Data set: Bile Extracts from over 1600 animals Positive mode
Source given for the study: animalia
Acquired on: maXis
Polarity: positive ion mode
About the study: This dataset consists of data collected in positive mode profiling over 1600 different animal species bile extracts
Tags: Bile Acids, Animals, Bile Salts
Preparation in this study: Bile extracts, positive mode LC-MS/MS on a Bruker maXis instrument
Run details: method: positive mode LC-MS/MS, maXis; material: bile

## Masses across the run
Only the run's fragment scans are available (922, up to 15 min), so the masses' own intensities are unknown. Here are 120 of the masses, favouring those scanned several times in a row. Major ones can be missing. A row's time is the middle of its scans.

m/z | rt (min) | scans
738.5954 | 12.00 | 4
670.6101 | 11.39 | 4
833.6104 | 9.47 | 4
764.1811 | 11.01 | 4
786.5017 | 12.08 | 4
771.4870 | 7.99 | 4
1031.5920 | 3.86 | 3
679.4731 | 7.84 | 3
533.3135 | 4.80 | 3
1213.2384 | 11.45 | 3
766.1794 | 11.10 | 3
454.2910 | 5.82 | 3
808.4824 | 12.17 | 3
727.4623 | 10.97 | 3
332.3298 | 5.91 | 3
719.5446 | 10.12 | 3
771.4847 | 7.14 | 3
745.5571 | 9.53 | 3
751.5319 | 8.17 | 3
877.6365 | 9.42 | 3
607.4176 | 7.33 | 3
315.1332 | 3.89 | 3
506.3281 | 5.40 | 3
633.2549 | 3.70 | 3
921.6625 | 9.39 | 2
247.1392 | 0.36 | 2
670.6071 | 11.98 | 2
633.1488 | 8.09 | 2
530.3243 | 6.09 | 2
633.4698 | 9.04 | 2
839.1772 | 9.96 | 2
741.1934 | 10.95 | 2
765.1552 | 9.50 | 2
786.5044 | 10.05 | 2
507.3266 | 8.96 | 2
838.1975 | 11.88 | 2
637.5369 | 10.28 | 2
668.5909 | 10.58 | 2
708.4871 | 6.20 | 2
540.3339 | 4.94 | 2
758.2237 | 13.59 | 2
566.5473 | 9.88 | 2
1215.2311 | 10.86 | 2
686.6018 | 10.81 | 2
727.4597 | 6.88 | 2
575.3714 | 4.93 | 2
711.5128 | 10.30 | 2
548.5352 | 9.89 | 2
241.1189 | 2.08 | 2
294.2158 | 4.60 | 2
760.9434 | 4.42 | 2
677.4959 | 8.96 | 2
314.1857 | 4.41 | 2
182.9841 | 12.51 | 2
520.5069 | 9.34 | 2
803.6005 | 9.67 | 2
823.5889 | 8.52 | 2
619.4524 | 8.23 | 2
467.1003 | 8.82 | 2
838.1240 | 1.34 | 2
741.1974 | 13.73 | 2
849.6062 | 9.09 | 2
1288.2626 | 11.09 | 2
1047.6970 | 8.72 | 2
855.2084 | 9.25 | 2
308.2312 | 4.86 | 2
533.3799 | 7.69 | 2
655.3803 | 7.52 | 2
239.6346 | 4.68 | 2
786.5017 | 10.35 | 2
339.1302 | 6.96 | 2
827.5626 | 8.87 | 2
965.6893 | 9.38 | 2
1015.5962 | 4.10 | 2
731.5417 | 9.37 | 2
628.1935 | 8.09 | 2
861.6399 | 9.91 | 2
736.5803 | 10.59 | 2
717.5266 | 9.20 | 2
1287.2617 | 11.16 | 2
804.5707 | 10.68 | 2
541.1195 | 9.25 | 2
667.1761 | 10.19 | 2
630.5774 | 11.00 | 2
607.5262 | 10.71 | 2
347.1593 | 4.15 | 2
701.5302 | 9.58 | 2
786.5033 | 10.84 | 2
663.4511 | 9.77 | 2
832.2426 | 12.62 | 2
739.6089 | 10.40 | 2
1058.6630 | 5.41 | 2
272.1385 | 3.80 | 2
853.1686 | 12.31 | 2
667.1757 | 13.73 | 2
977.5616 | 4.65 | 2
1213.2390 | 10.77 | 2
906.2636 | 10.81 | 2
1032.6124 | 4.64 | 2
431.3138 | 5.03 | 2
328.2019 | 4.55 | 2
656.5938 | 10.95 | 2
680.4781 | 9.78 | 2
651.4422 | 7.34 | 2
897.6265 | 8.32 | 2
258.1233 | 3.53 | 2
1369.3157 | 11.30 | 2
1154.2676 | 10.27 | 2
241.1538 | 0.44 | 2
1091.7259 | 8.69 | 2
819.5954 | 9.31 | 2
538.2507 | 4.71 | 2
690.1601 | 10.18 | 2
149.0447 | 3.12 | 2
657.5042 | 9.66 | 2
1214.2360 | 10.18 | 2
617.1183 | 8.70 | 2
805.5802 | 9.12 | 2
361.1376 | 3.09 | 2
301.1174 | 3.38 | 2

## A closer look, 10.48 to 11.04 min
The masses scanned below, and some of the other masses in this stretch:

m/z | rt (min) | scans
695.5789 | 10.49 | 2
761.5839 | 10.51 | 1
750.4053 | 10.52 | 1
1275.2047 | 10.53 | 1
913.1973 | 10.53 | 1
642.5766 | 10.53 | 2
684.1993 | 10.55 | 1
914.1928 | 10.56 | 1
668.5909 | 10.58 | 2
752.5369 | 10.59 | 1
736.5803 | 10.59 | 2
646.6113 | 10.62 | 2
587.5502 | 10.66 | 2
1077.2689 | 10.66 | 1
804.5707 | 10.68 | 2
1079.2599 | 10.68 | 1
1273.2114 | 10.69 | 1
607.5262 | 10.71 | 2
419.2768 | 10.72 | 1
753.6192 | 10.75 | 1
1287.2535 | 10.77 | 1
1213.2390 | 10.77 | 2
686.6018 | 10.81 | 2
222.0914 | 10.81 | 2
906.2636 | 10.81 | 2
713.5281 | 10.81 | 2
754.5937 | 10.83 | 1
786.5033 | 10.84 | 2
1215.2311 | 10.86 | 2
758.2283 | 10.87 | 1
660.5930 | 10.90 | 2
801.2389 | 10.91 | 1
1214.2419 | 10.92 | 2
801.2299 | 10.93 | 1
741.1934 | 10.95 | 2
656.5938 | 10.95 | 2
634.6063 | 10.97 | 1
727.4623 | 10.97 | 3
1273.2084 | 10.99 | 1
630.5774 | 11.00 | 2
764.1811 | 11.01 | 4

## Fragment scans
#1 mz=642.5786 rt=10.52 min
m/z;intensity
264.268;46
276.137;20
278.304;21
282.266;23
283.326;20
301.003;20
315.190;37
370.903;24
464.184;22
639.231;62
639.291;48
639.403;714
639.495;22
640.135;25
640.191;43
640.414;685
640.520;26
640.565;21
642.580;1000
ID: Best ion formula, uncertain: C42H76NO3+. A better scan would help confirm this. Some main peaks are unassigned, so the spectrum may be mixed.

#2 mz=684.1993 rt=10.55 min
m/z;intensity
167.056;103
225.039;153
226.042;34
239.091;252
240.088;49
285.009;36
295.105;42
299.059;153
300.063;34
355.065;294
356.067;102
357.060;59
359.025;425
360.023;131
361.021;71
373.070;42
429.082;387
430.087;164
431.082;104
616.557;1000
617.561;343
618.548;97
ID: Likely siloxane background ion. A better scan would help confirm this. Estimated probability 0.93.

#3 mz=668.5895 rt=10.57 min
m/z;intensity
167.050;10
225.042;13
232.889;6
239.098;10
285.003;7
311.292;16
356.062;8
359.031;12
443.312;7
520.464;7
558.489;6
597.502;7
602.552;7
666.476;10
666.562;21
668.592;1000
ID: Composition C42H79NNaO3+; not identified further. Another ion of the same compound would help confirm this.

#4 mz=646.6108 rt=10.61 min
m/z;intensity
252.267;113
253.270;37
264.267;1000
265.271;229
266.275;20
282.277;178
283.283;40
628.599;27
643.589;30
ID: Cer 18:1;O2/24:2, C42H79NO3, [M+H]+; ceramide by its class-specific fragments. Double-bond positions are not determined.
Fragment ions:
  252.267 C17H34N+
  264.267 C18H34N+
  282.277 C18H36NO+

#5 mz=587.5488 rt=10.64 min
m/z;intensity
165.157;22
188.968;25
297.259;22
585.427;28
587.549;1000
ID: Likely inorganic or metal-containing ion. A better scan would help confirm this. Estimated probability 0.75.

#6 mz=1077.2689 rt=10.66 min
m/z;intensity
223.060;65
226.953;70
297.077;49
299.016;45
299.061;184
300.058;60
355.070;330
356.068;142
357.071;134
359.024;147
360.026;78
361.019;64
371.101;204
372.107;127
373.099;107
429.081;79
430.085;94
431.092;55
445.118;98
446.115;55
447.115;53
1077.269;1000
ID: Likely siloxane background ion. Estimated probability 0.95.

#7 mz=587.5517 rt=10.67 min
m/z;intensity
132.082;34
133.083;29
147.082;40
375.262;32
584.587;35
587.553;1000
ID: Likely inorganic or metal-containing ion. A better scan would help confirm this. Estimated probability 0.65.

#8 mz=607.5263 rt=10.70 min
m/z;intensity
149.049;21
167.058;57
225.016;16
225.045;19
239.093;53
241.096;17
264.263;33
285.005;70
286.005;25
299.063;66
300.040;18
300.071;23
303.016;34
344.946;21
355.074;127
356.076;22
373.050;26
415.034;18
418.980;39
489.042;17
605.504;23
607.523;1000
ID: Likely inorganic or metal-containing ion. A better scan would help confirm this. Estimated probability 0.73.

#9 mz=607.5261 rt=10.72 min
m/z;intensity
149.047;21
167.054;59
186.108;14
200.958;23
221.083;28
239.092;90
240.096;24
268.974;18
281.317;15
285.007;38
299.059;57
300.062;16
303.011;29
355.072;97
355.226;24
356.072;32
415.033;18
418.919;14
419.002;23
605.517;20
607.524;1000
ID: Likely inorganic or metal-containing ion. A better scan would help confirm this. Estimated probability 0.71.

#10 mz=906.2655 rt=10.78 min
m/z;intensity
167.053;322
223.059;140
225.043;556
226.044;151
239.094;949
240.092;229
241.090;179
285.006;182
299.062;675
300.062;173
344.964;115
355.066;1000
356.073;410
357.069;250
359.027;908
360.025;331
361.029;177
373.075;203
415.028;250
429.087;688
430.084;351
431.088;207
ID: Likely siloxane background ion. Estimated probability 0.95.

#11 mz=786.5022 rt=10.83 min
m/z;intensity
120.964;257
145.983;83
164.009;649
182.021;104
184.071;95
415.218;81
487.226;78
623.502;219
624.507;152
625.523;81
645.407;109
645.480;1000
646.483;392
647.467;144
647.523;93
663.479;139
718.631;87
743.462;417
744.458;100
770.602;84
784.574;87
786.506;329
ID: Composition C43H74NNaO8P+; not identified further. Estimated probability 0.98. Likely class: Glycerophospholipids.
Fragment ions:
  645.407 C41H58O4P+
  743.462 C41H69NaO8P+ (C2H5N lost)
  744.458 C40H68NNaO8P+ (C3H6 lost)
  786.506 precursor

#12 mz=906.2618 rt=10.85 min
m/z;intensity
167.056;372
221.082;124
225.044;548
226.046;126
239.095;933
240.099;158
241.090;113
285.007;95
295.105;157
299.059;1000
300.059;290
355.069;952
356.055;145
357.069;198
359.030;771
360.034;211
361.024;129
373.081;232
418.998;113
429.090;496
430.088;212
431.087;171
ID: Likely siloxane background ion. Estimated probability 0.95.

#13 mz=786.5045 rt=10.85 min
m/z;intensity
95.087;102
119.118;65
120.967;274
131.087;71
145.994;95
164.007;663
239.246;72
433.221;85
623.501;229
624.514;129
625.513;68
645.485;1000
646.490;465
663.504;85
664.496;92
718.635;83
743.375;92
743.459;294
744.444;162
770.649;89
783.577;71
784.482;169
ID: Best ion formula, uncertain: C45H73NO8P+.

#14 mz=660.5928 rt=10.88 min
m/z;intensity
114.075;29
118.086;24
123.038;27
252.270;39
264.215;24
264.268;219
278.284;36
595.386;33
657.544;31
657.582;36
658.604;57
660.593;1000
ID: Likely formula C40H79NO4 ([M+Na]+, ion C40H79NNaO4+). A better scan would help confirm this. Estimated probability 0.70.
Fragment ions:
  118.086 C5H12NO2+
  264.215 C13H30NO4+
  264.268 C18H34N+
  278.284 C19H36N+
  660.593 precursor

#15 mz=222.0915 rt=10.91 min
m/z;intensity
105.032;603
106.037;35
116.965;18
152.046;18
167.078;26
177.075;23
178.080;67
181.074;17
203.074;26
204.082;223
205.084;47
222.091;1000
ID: Best ion formula, uncertain: C15H12NO+. This spectrum alone may not be enough to confirm it. Estimated probability 0.80.
Fragment ions:
  105.032 C7H5O+ (C8H7N lost)
  222.091 precursor

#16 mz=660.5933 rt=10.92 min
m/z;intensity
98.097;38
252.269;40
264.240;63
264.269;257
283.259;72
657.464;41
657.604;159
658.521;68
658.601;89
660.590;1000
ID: Best ion formula, uncertain: C40H79NNaO4+. A better scan would help confirm this.

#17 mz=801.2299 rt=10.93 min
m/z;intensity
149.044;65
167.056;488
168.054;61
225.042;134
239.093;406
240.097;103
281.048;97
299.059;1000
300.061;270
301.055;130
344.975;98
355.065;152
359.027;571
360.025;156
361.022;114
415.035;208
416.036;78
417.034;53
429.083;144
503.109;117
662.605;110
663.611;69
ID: Likely siloxane background ion. Estimated probability 0.95.

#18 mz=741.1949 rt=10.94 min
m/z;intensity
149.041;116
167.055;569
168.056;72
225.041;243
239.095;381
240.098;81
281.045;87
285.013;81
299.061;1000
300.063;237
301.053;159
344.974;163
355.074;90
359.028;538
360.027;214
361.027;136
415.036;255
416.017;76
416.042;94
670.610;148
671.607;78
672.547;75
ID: Likely siloxane background ion. Estimated probability 0.95.

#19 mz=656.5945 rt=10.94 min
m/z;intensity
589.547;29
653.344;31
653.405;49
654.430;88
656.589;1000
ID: Composition C41H79NNaO3+; not identified further. Another ion of the same compound would help confirm this.

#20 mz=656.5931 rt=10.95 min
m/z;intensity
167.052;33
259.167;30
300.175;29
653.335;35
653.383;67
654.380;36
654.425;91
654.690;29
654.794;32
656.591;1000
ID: Composition C41H79NNaO3+; not identified further. Another ion of the same compound would help confirm this.

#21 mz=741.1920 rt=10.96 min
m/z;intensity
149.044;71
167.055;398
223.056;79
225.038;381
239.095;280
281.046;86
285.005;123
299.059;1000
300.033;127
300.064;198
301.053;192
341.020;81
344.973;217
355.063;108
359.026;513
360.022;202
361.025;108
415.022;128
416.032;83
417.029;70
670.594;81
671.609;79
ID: Likely siloxane background ion. Estimated probability 0.95.

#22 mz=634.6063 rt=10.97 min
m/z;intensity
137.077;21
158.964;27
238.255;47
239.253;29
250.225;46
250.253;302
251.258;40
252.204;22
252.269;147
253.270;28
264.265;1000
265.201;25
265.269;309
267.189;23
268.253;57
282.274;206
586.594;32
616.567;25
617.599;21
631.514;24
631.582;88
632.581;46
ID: Composition C41H80NO3+; not identified further. A better scan would help confirm this. Some main peaks are unassigned, so the spectrum may be mixed.

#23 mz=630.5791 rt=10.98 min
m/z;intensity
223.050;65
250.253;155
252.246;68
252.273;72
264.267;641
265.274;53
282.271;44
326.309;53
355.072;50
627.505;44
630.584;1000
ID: Likely the lipid Cer 41:4;O2 (C41H75NO3, [M+H]+). Estimated probability 0.85.
Fragment ions:
  250.253 C17H32N+
  264.267 C18H34N+
  630.584 precursor

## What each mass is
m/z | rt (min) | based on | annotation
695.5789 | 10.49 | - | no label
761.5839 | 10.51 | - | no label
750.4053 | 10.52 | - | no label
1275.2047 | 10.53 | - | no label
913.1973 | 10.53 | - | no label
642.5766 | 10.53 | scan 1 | tentatively C42H76NO3+ (the spectrum may be mixed)
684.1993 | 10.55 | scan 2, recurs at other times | probably a siloxane background ion (perhaps background, or a peak's tail)
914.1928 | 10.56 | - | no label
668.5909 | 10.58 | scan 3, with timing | probably [M+Na]+ of the molecule that gives 646.6113 (Cer 18:1;O2/24:2)
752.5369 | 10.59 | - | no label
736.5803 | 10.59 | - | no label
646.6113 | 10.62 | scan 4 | Cer 18:1;O2/24:2, C42H79NO3 [M+H]+
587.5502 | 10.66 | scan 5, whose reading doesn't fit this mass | no label
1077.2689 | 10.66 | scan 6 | probably a siloxane background ion
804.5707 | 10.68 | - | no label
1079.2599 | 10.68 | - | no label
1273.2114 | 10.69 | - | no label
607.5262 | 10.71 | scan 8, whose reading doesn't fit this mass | no label
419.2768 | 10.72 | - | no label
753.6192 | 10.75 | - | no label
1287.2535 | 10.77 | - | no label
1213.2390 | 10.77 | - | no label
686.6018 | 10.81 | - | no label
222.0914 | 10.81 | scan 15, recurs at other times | tentatively C15H12NO+ (perhaps background, or a peak's tail)
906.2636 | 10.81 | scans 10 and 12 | probably a siloxane background ion
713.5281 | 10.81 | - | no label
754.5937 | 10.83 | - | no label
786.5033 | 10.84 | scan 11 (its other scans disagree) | C43H74NNaO8P+
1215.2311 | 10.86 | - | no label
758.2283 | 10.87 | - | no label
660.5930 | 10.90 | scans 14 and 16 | probably C40H79NO4 [M+Na]+
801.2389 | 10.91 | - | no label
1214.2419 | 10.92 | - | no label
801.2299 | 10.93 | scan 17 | probably a siloxane background ion
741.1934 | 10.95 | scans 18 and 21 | probably a siloxane background ion
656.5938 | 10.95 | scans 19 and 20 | probably C41H79NNaO3+
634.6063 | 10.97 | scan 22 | probably C41H80NO3+ (the spectrum may be mixed)
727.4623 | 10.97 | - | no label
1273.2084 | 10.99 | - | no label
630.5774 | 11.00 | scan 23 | likely Cer 41:4;O2, C41H75NO3 [M+H]+
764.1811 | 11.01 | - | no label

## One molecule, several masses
- At 10.62 min, 2 masses probably come from one molecule, Cer 18:1;O2/24:2 (C42H79NO3): 646.6113 [M+H]+ and 668.5909 [M+Na]+.